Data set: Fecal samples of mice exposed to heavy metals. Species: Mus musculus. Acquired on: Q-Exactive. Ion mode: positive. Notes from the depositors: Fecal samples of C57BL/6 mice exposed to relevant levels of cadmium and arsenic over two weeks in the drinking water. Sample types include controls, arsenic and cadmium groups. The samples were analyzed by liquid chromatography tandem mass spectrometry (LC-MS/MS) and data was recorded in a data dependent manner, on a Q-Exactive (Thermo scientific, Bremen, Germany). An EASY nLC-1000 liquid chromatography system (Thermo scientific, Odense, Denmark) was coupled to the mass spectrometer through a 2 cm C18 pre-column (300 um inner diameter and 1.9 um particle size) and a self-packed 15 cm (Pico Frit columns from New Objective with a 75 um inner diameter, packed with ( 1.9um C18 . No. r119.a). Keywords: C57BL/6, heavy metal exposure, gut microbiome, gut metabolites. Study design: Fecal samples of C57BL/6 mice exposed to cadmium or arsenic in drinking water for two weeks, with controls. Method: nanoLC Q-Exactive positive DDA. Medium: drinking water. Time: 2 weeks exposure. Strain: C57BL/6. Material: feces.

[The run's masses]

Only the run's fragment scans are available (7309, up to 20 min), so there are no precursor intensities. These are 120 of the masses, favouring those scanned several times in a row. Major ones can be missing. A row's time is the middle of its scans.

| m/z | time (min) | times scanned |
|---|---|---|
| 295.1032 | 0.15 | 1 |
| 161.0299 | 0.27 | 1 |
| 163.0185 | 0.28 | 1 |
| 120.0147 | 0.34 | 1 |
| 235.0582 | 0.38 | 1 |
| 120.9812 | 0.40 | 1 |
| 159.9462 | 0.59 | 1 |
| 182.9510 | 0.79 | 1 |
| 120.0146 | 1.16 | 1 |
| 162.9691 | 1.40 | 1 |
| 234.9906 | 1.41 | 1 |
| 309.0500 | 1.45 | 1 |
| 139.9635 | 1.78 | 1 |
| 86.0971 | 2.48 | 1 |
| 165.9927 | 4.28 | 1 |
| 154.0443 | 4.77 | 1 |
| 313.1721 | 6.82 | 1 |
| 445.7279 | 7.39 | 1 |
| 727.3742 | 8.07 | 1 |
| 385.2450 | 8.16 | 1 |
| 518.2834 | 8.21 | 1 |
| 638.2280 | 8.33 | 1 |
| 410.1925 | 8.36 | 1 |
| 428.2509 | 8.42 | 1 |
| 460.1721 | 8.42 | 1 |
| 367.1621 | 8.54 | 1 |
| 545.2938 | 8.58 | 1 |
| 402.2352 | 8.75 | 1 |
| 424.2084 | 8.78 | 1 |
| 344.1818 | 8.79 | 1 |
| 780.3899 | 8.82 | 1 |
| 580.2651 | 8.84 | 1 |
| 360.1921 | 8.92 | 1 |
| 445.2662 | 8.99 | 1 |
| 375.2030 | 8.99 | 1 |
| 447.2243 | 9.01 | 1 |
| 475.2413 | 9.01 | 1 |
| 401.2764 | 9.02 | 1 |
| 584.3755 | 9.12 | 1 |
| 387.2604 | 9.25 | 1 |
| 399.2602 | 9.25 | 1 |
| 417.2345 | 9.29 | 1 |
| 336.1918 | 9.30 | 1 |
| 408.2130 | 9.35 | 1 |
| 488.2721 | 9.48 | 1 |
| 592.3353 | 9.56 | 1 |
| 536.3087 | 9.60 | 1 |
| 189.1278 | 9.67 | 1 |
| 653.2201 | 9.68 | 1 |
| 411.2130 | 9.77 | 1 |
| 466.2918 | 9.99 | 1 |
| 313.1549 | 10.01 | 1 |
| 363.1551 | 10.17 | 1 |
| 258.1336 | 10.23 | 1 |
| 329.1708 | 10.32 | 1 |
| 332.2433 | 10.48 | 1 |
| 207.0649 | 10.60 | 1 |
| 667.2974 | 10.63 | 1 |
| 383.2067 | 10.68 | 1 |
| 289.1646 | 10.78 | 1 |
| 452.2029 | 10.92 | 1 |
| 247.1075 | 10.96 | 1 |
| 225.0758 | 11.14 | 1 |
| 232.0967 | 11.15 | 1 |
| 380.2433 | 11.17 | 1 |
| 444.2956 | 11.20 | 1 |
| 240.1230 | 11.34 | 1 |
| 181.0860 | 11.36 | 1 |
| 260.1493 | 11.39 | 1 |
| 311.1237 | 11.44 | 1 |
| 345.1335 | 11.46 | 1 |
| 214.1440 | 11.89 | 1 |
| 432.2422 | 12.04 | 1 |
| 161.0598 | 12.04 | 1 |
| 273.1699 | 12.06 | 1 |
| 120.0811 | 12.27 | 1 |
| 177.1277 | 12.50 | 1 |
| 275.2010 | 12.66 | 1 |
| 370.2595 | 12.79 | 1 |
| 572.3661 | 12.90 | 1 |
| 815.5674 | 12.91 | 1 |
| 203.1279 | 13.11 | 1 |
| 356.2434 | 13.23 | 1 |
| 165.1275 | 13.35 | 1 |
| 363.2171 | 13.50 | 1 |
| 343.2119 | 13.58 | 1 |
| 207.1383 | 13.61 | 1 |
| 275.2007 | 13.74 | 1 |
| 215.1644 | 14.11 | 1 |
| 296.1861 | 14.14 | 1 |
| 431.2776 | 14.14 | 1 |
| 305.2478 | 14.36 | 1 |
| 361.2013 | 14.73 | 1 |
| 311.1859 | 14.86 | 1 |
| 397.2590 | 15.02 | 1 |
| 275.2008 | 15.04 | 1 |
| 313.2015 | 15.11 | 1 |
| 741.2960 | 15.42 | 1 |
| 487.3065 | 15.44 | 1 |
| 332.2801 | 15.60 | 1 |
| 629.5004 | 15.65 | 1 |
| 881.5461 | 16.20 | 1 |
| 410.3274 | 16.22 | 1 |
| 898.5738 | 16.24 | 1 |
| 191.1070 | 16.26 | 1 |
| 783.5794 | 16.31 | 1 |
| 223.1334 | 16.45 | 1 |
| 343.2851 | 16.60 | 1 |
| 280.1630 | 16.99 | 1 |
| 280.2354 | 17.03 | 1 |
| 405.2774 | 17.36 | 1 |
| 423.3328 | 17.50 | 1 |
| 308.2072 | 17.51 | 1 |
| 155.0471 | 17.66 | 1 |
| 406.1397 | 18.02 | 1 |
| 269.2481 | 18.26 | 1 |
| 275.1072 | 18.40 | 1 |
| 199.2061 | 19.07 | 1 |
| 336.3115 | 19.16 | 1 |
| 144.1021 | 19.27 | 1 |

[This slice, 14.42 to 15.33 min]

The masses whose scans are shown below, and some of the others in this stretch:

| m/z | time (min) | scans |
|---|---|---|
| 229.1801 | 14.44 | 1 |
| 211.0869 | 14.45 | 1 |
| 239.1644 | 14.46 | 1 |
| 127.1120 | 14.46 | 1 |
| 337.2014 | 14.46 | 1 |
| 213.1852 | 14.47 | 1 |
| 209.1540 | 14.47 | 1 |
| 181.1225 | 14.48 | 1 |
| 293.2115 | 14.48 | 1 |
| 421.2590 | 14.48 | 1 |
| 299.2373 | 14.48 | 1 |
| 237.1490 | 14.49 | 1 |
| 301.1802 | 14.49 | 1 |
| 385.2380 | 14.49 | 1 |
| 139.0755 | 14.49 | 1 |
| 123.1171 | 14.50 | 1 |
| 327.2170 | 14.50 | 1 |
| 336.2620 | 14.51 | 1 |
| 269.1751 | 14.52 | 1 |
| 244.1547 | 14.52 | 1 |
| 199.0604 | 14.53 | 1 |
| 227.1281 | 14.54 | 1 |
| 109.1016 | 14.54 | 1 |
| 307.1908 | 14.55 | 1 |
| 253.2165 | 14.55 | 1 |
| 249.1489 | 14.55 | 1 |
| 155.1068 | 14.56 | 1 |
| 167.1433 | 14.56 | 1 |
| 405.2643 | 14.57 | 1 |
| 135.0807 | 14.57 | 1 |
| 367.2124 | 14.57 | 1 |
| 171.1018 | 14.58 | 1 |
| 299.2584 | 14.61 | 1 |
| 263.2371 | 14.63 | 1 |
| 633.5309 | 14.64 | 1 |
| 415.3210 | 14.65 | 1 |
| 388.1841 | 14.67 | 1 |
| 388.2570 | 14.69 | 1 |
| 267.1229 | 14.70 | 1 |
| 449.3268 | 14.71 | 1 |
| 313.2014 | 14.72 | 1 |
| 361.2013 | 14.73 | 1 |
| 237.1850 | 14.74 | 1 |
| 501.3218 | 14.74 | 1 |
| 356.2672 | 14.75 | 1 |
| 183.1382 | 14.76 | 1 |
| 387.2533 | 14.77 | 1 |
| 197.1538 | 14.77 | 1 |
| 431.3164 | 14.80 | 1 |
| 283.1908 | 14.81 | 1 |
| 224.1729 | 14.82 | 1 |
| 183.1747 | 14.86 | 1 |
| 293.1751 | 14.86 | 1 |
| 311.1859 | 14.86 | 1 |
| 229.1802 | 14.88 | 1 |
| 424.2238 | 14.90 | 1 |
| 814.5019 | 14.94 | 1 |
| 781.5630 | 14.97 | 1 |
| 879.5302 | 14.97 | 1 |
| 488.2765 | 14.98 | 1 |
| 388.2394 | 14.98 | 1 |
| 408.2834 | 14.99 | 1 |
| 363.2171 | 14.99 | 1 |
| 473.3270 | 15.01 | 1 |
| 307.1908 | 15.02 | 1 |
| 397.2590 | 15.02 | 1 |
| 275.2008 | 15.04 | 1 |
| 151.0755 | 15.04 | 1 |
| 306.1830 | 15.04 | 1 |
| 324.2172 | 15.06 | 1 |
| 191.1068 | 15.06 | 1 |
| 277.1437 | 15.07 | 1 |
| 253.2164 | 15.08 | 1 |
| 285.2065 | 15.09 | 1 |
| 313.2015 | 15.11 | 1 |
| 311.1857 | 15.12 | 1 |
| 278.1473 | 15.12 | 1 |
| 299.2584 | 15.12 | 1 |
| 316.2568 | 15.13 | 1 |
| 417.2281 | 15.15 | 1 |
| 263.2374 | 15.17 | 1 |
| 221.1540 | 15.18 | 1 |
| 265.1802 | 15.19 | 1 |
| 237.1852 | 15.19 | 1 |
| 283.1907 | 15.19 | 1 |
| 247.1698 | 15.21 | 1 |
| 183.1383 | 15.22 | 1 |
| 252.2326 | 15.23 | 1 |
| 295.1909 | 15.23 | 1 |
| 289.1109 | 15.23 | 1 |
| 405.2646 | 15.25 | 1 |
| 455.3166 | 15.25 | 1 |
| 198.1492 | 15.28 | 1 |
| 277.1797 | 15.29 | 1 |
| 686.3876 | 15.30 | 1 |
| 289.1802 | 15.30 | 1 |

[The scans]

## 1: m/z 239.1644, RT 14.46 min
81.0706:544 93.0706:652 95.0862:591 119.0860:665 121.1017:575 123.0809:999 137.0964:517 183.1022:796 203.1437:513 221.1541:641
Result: Composition C14H23O3+; not identified further. (p = 1.00).
Annotated peaks: 81.0706: C6H9+; 93.0706: C7H9+; 95.0862: C7H11+; 119.0860: C9H11+; 121.1017: C9H13+; 123.0809: C8H11O+; 137.0964: C9H13O+; 183.1022: C10H15O3+ (C4H8 lost); 203.1437: C14H19O+ (2 H2O lost); 221.1541: C14H21O2+ (H2O lost)

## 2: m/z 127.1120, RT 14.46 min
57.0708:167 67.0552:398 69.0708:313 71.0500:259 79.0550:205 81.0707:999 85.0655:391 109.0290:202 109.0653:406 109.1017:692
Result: C8H15O+; most likely C8H14O as [M+H]+. No structure assigned. (p = 0.97).
Annotated peaks: 57.0708: C4H9+ (C4H6O lost); 67.0552: C5H7+ (C3H8O lost); 69.0708: C5H9+ (C3H6O lost); 71.0500: C4H7O+ (C4H8 lost); 79.0550: C6H7+; 81.0707: C6H9+ (C2H6O lost); 85.0655: C5H9O+ (C3H6 lost); 109.1017: C8H13+ (H2O lost)

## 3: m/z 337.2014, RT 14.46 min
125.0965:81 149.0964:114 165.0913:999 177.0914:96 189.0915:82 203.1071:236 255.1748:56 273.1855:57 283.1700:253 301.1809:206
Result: Composition C19H29O5+; not identified further. (p = 0.99).
Annotated peaks: 125.0965: C8H13O+; 149.0964: C10H13O+; 165.0913: C10H13O2+; 177.0914: C11H13O2+; 189.0915: C12H13O2+; 203.1071: C13H15O2+; 255.1748: C18H23O+; 273.1855: C18H25O2+ (CH2O2 + H2O lost); 283.1700: C19H23O2+ (3 H2O lost); 301.1809: C19H25O3+ (2 H2O lost)

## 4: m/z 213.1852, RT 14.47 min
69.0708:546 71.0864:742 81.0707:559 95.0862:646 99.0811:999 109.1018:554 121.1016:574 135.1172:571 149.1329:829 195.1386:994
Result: C13H25O2+; most likely C13H24O2 as [M+H]+. No structure assigned. (p = 0.96).
Annotated peaks: 69.0708: C5H9+; 71.0864: C5H11+; 81.0707: C6H9+; 95.0862: C7H11+; 99.0811: C6H11O+; 109.1018: C8H13+; 135.1172: C10H15+; 149.1329: C11H17+

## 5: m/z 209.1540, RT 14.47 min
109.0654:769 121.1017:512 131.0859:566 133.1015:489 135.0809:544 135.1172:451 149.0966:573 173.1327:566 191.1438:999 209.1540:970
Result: Composition C13H21O2+; not identified further. (p = 1.00).
Annotated peaks: 109.0654: C7H9O+; 121.1017: C9H13+ (C4H8O2 lost); 131.0859: C10H11+; 133.1015: C10H13+ (C3H8O2 lost); 135.0809: C9H11O+ (C4H10O lost); 135.1172: C10H15+ (C3H6O2 lost); 149.0966: C10H13O+ (C3H8O lost); 173.1327: C13H17+ (2 H2O lost); 191.1438: C13H19O+ (H2O lost); 209.1540: precursor

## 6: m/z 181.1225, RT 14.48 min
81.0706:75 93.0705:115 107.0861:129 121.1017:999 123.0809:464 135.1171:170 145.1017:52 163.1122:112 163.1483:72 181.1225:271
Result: Composition C11H17O2+; not identified further. (p = 1.00).
Annotated peaks: 81.0706: C6H9+; 93.0705: C7H9+ (C4H8O2 lost); 107.0861: C8H11+ (C3H6O2 lost); 121.1017: C9H13+ (C2H4O2 lost); 123.0809: C8H11O+ (C3H6O lost); 135.1171: C10H15+ (CH2O2 lost); 145.1017: C11H13+ (2 H2O lost); 163.1122: C11H15O+ (H2O lost); 181.1225: precursor

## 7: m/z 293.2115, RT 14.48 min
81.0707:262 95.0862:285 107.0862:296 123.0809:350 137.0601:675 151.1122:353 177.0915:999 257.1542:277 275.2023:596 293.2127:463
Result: Composition C18H29O3+; not identified further. (p = 0.98).
Annotated peaks: 81.0707: C6H9+; 95.0862: C7H11+; 107.0862: C8H11+; 123.0809: C8H11O+; 137.0601: C8H9O2+; 151.1122: C10H15O+; 177.0915: C11H13O2+; 275.2023: C18H27O2+ (H2O lost); 293.2127: precursor

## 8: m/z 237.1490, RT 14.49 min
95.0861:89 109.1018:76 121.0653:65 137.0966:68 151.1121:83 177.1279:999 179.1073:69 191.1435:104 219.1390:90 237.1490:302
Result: Composition C14H21O3+; not identified further. (p = 1.00).
Annotated peaks: 95.0861: C7H11+; 109.1018: C8H13+; 121.0653: C8H9O+; 137.0966: C9H13O+; 151.1121: C10H15O+ (C4H6O2 lost); 177.1279: C12H17O+ (C2H4O2 lost); 179.1073: C11H15O2+ (C3H6O lost); 191.1435: C13H19O+ (CH2O2 lost); 219.1390: C14H19O2+ (H2O lost); 237.1490: precursor

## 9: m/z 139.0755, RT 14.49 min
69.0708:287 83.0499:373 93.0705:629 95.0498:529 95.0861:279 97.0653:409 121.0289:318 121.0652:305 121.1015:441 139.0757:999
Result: C8H11O2+; most likely C8H10O2 as [M+H]+. No structure assigned. (p = 0.96).
Annotated peaks: 69.0708: C5H9+ (C3H2O2 lost); 83.0499: C5H7O+ (C3H4O lost); 93.0705: C7H9+ (CH2O2 lost); 95.0498: C6H7O+ (C2H4O lost); 95.0861: C7H11+ (CO2 lost); 97.0653: C6H9O+ (C2H2O lost); 121.0652: C8H9O+ (H2O lost); 139.0757: precursor

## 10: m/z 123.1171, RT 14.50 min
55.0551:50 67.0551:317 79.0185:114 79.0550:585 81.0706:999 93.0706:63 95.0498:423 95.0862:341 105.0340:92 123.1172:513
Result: Composition C9H15+; not identified further. (p = 1.00).
Annotated peaks: 55.0551: C4H7+ (C5H8 lost); 67.0551: C5H7+ (C4H8 lost); 79.0550: C6H7+ (C3H8 lost); 81.0706: C6H9+ (C3H6 lost); 93.0706: C7H9+ (C2H6 lost); 95.0862: C7H11+ (C2H4 lost); 123.1172: precursor

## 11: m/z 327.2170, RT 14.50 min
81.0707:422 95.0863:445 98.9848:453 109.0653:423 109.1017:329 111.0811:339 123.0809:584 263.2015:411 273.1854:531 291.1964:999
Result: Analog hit: FA 18:2;O3 | [M+H-H2O]+ | delta +15.9949 | +O. That gives C18H31O5+. Treat the relationship as a lead only.
Annotated peaks: 81.0707: C6H9+; 95.0863: C7H11+; 109.0653: C7H9O+; 109.1017: C8H13+; 111.0811: C7H11O+; 123.0809: C8H11O+; 273.1854: C18H25O2+ (3 H2O lost); 291.1964: C18H27O3+ (2 H2O lost)

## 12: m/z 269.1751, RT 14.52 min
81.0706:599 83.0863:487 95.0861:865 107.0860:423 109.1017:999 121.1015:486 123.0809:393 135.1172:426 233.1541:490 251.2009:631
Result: Composition C15H25O4+; not identified further. (p = 1.00).
Annotated peaks: 81.0706: C6H9+; 83.0863: C6H11+; 95.0861: C7H11+; 107.0860: C8H11+; 109.1017: C8H13+; 121.1015: C9H13+; 123.0809: C8H11O+; 135.1172: C10H15+; 233.1541: C15H21O2+ (2 H2O lost)

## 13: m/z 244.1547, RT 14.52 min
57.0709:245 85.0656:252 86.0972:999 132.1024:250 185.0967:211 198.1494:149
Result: Composition C12H22NO4+; not identified further. (p = 1.00). Likely class: Carboxylic acids and derivatives.
Annotated peaks: 57.0709: C4H9+; 85.0656: C5H9O+; 86.0972: C5H12N+; 132.1024: C6H14NO2+; 198.1494: C11H20NO2+ (CH2O2 lost)

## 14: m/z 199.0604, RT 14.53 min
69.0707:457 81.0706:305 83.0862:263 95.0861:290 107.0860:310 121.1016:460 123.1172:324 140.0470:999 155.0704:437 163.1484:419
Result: C9H11O5+; most likely C9H10O5 as [M+H]+. No structure assigned. (p = 0.99).
Ranked candidates for C9H10O5 [M+H]+: Syringic acid, COc1cc(C(=O)O)cc(OC)c1O (0.28); 3-Hydroxy-4,5-dimethoxybenzoic acid, COc1cc(C(=O)O)cc(O)c1OC (0.13); none of these (0.59)
Annotated peaks: 69.0707: C5H9+; 81.0706: C6H9+; 83.0862: C6H11+; 140.0470: C7H8O3+•; 155.0704: C8H11O3+ (CO2 lost)

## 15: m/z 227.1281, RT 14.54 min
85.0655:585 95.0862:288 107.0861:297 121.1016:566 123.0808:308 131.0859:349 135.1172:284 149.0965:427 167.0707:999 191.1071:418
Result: Composition C12H19O4+; not identified further. (p = 1.00).
Annotated peaks: 85.0655: C5H9O+; 95.0862: C7H11+; 107.0861: C8H11+; 121.1016: C9H13+; 123.0808: C8H11O+; 131.0859: C10H11+; 135.1172: C10H15+ (C2H4O4 lost); 149.0965: C10H13O+ (C2H6O3 lost); 167.0707: C9H11O3+ (C3H8O lost); 191.1071: C12H15O2+ (2 H2O lost)

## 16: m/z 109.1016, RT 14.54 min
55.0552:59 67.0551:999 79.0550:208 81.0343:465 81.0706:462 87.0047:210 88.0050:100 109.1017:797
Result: Composition C8H13+; not identified further. (p = 0.97).
Annotated peaks: 55.0552: C4H7+ (C4H6 lost); 67.0551: C5H7+ (C3H6 lost); 79.0550: C6H7+ (C2H6 lost); 81.0706: C6H9+ (C2H4 lost); 109.1017: precursor

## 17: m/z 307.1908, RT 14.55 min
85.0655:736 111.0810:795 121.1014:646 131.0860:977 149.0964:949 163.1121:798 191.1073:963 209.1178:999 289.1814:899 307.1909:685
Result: Composition C18H27O4+; not identified further. (p = 0.95).
Annotated peaks: 85.0655: C5H9O+; 111.0810: C7H11O+; 121.1014: C9H13+; 131.0860: C10H11+; 149.0964: C10H13O+; 163.1121: C11H15O+; 191.1073: C12H15O2+; 209.1178: C12H17O3+ (C6H10O lost); 289.1814: C18H25O3+ (H2O lost); 307.1909: precursor

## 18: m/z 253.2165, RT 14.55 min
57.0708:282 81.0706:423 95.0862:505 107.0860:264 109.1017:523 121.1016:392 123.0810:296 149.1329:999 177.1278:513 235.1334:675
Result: Composition C16H29O2+; not identified further. (p = 1.00).
Annotated peaks: 57.0708: C4H9+; 81.0706: C6H9+; 95.0862: C7H11+; 107.0860: C8H11+; 109.1017: C8H13+; 121.1016: C9H13+; 123.0810: C8H11O+; 149.1329: C11H17+

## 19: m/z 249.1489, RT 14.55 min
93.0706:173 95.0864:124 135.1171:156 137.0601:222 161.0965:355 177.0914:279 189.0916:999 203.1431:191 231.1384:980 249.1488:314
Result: Level 3: related to the [M+H-H2O]+ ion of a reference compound, C=CC(C)(O)CCC=C(C)C1CC=C(C)C(=O)O1, with +O (+15.9949 Da). That gives C15H21O3+. The scaffold is a hypothesis.
Annotated peaks: 93.0706: C7H9+; 95.0864: C7H11+; 135.1171: C10H15+; 137.0601: C8H9O2+; 161.0965: C11H13O+ (C4H8O2 lost); 177.0914: C11H13O2+ (C4H8O lost); 189.0916: C12H13O2+ (C3H8O lost); 203.1431: C14H19O+ (CH2O2 lost); 231.1384: C15H19O2+ (H2O lost); 249.1488: precursor

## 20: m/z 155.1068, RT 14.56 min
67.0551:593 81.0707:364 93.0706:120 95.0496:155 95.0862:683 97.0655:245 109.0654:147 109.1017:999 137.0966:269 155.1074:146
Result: Composition C9H15O2+; not identified further. (p = 1.00).
Annotated peaks: 67.0551: C5H7+ (C4H8O2 lost); 81.0707: C6H9+ (C3H6O2 lost); 93.0706: C7H9+ (C2H6O2 lost); 95.0496: C6H7O+ (C3H8O lost); 95.0862: C7H11+ (C2H4O2 lost); 97.0655: C6H9O+ (C3H6O lost); 109.0654: C7H9O+ (C2H6O lost); 109.1017: C8H13+ (CH2O2 lost); 137.0966: C9H13O+ (H2O lost); 155.1074: precursor

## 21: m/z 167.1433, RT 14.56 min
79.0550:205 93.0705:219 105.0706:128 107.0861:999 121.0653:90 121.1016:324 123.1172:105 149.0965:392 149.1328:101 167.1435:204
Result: Composition C11H19O+; not identified further. (p = 1.00).
Annotated peaks: 79.0550: C6H7+ (C5H12O lost); 93.0705: C7H9+ (C4H10O lost); 105.0706: C8H9+; 107.0861: C8H11+ (C3H8O lost); 121.1016: C9H13+ (C2H6O lost); 123.1172: C9H15+ (C2H4O lost); 149.1328: C11H17+ (H2O lost); 167.1435: precursor

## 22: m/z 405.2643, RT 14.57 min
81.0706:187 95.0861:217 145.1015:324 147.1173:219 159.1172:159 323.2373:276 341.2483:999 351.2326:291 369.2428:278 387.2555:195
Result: C24H37O5+; most likely C24H36O5 as [M+H]+. No structure assigned. (p = 0.91). Likely class: Steroids and steroid derivatives.
Annotated peaks: 81.0706: C6H9+; 95.0861: C7H11+; 145.1015: C11H13+; 147.1173: C11H15+; 159.1172: C12H15+; 323.2373: C23H31O+; 341.2483: C23H33O2+ (CH2O2 + H2O lost); 351.2326: C24H31O2+ (3 H2O lost); 369.2428: C24H33O3+ (2 H2O lost); 387.2555: C24H35O4+ (H2O lost)

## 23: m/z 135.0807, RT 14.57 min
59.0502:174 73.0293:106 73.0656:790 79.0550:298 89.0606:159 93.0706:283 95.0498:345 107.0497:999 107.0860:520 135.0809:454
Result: Composition C9H11O+; not identified further. (p = 1.00).
Annotated peaks: 59.0502: C3H7O+ (C6H4 lost); 79.0550: C6H7+ (C3H4O lost); 93.0706: C7H9+ (C2H2O lost); 95.0498: C6H7O+ (C3H4 lost); 107.0497: C7H7O+ (C2H4 lost); 107.0860: C8H11+ (CO lost); 135.0809: precursor

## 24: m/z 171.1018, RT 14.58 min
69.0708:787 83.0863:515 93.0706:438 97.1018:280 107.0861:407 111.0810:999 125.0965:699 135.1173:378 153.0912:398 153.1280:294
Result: C9H15O3+; most likely C9H14O3 as [M+H]+. No structure assigned. (p = 0.95).
Ranked candidates for C9H14O3 [M+H]+: 4-hydroxybut-2-enyl 2-methylbut-2-enoate, CC=C(C)C(=O)OCC=CCO (0.18); [(Z)-hex-2-enyl] 2-oxopropanoate, CCCC=CCOC(=O)C(C)=O (0.04); none of these (0.78)
Annotated peaks: 69.0708: C5H9+; 83.0863: C6H11+ (C3H4O3 lost); 93.0706: C7H9+ (C2H6O3 lost); 97.1018: C7H13+ (C2H2O3 lost); 107.0861: C8H11+ (CH2O2 + H2O lost); 111.0810: C7H11O+ (C2H4O2 lost); 125.0965: C8H13O+ (CH2O2 lost); 153.0912: C9H13O2+ (H2O lost)

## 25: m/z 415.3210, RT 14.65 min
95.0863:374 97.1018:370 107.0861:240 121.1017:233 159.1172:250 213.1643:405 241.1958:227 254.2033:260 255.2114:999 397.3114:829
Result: Mass differences fit H2O to 397.3114. Fragments with one fitting formula: 159.1172 C12H15+, 121.1017 C9H13+, 107.0861 C8H11+, 97.1018 C7H13+, 95.0863 C7H11+.

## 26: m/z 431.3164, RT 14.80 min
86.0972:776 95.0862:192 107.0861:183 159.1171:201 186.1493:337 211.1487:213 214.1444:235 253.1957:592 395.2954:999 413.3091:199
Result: Mass differences fit 2 H2O to 395.2954. Fragments with one fitting formula: 159.1171 C12H15+, 107.0861 C8H11+, 95.0862 C7H11+, 86.0972 C5H12N+. Often a marker: 86.0972 (leucine or isoleucine immonium); isomers are possible.

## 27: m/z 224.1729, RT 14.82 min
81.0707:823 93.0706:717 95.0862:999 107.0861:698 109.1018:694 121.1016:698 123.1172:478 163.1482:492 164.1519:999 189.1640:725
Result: Composition C14H23O2+; not identified further. The selected precursor is its M+1 isotope peak. (p = 0.98)

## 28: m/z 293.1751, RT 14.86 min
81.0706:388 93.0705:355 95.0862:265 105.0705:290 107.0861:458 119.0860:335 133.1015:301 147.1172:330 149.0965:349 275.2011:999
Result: Composition C17H25O4+; not identified further. (p = 0.93).
Annotated peaks: 81.0706: C6H9+; 93.0705: C7H9+; 95.0862: C7H11+; 105.0705: C8H9+; 107.0861: C8H11+; 119.0860: C9H11+; 133.1015: C10H13+; 147.1172: C11H15+; 149.0965: C10H13O+

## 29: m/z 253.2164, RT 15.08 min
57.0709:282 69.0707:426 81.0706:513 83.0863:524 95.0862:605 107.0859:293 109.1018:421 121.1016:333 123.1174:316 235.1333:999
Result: Composition C16H29O2+; not identified further. (p = 1.00).
Annotated peaks: 57.0709: C4H9+; 69.0707: C5H9+; 81.0706: C6H9+; 83.0863: C6H11+; 95.0862: C7H11+; 107.0859: C8H11+; 109.1018: C8H13+; 121.1016: C9H13+; 123.1174: C9H15+

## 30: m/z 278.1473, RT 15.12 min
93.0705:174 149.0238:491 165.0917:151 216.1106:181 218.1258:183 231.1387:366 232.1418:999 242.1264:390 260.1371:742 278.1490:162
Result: Tentative composition C16H21O4+. The selected precursor is its M+1 isotope peak.

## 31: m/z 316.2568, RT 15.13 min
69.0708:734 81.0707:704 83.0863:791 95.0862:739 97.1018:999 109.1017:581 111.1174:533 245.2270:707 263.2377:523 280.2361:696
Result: Tentative composition C18H35O4+. The selected precursor is its M+1 isotope peak. (p = 0.62)

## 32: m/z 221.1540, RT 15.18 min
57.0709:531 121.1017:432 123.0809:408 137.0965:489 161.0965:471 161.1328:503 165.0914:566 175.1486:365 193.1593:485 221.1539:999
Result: Composition C14H21O2+; not identified further. This scan alone may not settle the call. (p = 0.98).
Annotated peaks: 57.0709: C4H9+; 121.1017: C9H13+; 123.0809: C8H11O+ (C6H10O lost); 137.0965: C9H13O+ (C5H8O lost); 161.0965: C11H13O+ (C3H8O lost); 161.1328: C12H17+ (C2H4O2 lost); 165.0914: C10H13O2+ (C4H8 lost); 175.1486: C13H19+ (CH2O2 lost); 193.1593: C13H21O+ (CO lost); 221.1539: precursor

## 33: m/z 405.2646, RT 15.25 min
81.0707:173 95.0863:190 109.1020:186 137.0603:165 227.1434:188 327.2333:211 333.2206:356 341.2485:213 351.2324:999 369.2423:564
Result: C24H37O5+; most likely C24H36O5 as [M+H]+. No structure assigned. (p = 0.84).
Ranked candidates for C24H36O5 [M+H]+: 6,7-diketolithocholic acid, CC(CCC(=O)O)C1CCC2C3C(=O)C(=O)C4CC(O)CCC4(C)C3CCC12C (0.27); 3alpha-Hydroxy-1,7-dioxo-5beta-cholan-24-oic Acid, CC(CCC(=O)O)C1CCC2C3C(=O)CC4CC(O)CC(=O)C4(C)C3CCC12C (0.10); 2beta,3beta-Dihydroxy-6-oxo-5alpha-chol-7-en-24-oic acid, CC(CCC(=O)O)C1CCC2C3=CC(=O)C4CC(O)C(O)CC4(C)C3CCC21C (0.07); 3alpha,12alpha-Dihydroxy-6-oxo-5beta-chol-7-en-24-oic Acid, CC(CCC(=O)O)C1CCC2C3=CC(=O)C4CC(O)CCC4(C)C3CC(O)C21C (0.05); CC(CCC(=O)O)C1CCC2C3CCC4=C(O)C(=O)CCC4(C)C3CC(O)C12C (0.05); none of these (0.46)
Annotated peaks: 81.0707: C6H9+; 95.0863: C7H11+; 109.1020: C8H13+; 137.0603: C8H9O2+; 227.1434: C16H19O+; 327.2333: C22H31O2+ (C2H6O3 lost); 341.2485: C23H33O2+ (CH2O2 + H2O lost); 351.2324: C24H31O2+ (3 H2O lost); 369.2423: C24H33O3+ (2 H2O lost)

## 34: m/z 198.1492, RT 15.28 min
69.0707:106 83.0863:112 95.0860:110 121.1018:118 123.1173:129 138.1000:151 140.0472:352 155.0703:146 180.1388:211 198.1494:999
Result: Composition C11H20NO2+; not identified further. (p = 0.98).
Annotated peaks: 69.0707: C5H9+; 83.0863: C6H11+; 95.0860: C7H11+; 121.1018: C9H13+ (C2H7NO2 lost); 123.1173: C9H15+ (C2H5NO2 lost); 180.1388: C11H18NO+ (H2O lost); 198.1494: precursor

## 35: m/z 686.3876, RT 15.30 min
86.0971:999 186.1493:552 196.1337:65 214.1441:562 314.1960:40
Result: Fragments with one fitting formula: 86.0971 C5H12N+. Often a marker: 86.0971 (leucine or isoleucine immonium); isomers are possible. Formula candidates: C36H57NNaO10+, score 0.39.

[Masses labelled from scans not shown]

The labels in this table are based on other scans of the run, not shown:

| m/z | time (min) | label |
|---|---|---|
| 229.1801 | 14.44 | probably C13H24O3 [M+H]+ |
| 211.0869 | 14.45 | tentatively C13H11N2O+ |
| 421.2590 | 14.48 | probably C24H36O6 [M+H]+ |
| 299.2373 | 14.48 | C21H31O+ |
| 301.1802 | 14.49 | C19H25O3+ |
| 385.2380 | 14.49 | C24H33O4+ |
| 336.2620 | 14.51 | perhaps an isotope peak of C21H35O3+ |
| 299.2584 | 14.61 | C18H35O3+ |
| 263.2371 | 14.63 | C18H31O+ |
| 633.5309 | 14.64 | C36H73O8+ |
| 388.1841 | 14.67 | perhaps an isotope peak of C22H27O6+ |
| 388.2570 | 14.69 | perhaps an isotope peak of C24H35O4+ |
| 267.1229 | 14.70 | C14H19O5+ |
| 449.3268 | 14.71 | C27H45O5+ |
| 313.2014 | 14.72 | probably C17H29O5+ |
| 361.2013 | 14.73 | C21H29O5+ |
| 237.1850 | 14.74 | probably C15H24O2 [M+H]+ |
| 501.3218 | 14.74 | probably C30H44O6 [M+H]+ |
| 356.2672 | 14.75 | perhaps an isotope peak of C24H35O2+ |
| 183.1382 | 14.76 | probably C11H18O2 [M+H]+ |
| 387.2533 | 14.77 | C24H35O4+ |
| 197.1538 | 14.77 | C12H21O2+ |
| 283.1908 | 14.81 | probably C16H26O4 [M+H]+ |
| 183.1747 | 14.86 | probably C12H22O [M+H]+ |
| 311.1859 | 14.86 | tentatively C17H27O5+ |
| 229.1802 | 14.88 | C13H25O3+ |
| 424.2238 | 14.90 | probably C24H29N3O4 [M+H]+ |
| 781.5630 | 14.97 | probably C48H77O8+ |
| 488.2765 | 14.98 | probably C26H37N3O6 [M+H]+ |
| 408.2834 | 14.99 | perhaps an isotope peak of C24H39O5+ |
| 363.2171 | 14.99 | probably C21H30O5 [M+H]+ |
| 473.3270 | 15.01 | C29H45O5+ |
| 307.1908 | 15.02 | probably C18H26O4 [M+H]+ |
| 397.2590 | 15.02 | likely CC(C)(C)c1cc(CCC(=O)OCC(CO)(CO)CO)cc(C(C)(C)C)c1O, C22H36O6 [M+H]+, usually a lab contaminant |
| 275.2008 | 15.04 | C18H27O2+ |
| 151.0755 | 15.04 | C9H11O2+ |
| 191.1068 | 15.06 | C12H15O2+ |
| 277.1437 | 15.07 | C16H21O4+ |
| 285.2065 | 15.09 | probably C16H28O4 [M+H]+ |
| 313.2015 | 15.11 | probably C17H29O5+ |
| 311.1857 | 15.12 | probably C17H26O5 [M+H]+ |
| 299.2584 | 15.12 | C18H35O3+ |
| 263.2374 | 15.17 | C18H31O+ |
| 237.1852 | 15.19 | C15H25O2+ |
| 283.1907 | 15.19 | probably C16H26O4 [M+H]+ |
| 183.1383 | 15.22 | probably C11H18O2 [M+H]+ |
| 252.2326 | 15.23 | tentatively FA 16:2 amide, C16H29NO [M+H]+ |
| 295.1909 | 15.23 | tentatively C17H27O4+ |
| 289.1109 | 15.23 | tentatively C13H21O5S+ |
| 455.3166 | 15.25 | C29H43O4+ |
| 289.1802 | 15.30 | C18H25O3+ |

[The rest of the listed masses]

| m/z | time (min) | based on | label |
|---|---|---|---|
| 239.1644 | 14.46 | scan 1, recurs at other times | C14H23O3+ (perhaps background, or a peak's tail) |
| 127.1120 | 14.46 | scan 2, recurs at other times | probably C8H14O [M+H]+ (perhaps background, or a peak's tail) |
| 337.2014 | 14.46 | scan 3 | C19H29O5+ |
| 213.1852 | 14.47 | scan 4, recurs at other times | probably C13H24O2 [M+H]+ (perhaps background, or a peak's tail) |
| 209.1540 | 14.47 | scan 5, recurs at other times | C13H21O2+ (perhaps background, or a peak's tail) |
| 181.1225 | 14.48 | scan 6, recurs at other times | C11H17O2+ (perhaps background, or a peak's tail) |
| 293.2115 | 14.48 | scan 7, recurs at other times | C18H29O3+ (perhaps background, or a peak's tail) |
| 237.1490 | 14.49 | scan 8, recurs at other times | C14H21O3+ (perhaps background, or a peak's tail) |
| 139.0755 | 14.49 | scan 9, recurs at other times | probably C8H10O2 [M+H]+ (perhaps background, or a peak's tail) |
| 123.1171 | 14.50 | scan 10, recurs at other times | C9H15+ (perhaps background, or a peak's tail) |
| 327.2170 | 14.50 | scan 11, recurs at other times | C18H31O5+ (perhaps background, or a peak's tail) |
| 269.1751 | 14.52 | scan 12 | C15H25O4+ |
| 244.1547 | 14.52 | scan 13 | C12H22NO4+ |
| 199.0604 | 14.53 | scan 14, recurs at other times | probably C9H10O5 [M+H]+ (perhaps background, or a peak's tail) |
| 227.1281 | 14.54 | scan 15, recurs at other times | C12H19O4+ (perhaps background, or a peak's tail) |
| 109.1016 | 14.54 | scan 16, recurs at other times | C8H13+ (perhaps background, or a peak's tail) |
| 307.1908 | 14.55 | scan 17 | C18H27O4+ |
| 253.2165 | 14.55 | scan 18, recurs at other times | C16H29O2+ (perhaps background, or a peak's tail) |
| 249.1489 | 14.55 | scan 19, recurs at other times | C15H21O3+ (perhaps background, or a peak's tail) |
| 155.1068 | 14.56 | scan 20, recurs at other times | C9H15O2+ (perhaps background, or a peak's tail) |
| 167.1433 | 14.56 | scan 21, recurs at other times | C11H19O+ (perhaps background, or a peak's tail) |
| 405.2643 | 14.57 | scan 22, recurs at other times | probably C24H36O5 [M+H]+ (perhaps background, or a peak's tail) |
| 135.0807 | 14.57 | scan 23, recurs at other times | C9H11O+ (perhaps background, or a peak's tail) |
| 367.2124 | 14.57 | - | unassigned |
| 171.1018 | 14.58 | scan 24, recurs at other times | probably C9H14O3 [M+H]+ (perhaps background, or a peak's tail) |
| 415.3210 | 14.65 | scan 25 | unassigned |
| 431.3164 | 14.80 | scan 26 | unassigned |
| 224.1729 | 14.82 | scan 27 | perhaps an isotope peak of C14H23O2+ |
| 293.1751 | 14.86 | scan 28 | C17H25O4+ |
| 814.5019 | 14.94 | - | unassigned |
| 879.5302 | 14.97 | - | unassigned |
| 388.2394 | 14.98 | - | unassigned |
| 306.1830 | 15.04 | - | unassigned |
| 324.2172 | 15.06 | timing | probably [M+NH4]+ of the molecule that gives 307.1908 (C18H26O4) |
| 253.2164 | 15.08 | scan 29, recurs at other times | C16H29O2+ (perhaps background, or a peak's tail) |
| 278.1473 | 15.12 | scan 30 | perhaps an isotope peak of C16H21O4+ |
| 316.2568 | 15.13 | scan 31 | perhaps an isotope peak of C18H35O4+ |
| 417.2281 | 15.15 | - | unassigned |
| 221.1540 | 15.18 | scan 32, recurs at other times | probably C14H21O2+ (perhaps background, or a peak's tail) |
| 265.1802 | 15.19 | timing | probably [M+H-H2O]+ of the molecule that gives 283.1907 (C16H26O4) |
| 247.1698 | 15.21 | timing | probably [M+H-2H2O]+ of the molecule that gives 283.1907 (C16H26O4) |
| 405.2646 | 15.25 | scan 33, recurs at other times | probably C24H36O5 [M+H]+ (perhaps background, or a peak's tail) |
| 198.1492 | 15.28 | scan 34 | C11H20NO2+ |
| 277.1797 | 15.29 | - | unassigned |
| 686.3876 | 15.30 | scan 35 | unassigned |

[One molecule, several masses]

- At 15.02 min, 2 masses probably come from one molecule, C18H26O4: 307.1908 [M+H]+ and 324.2172 [M+NH4]+.
- At 15.19 min, 3 masses probably come from one molecule, C16H26O4: 283.1907 [M+H]+, 265.1802 [M+H-H2O]+ and 247.1698 [M+H-2H2O]+.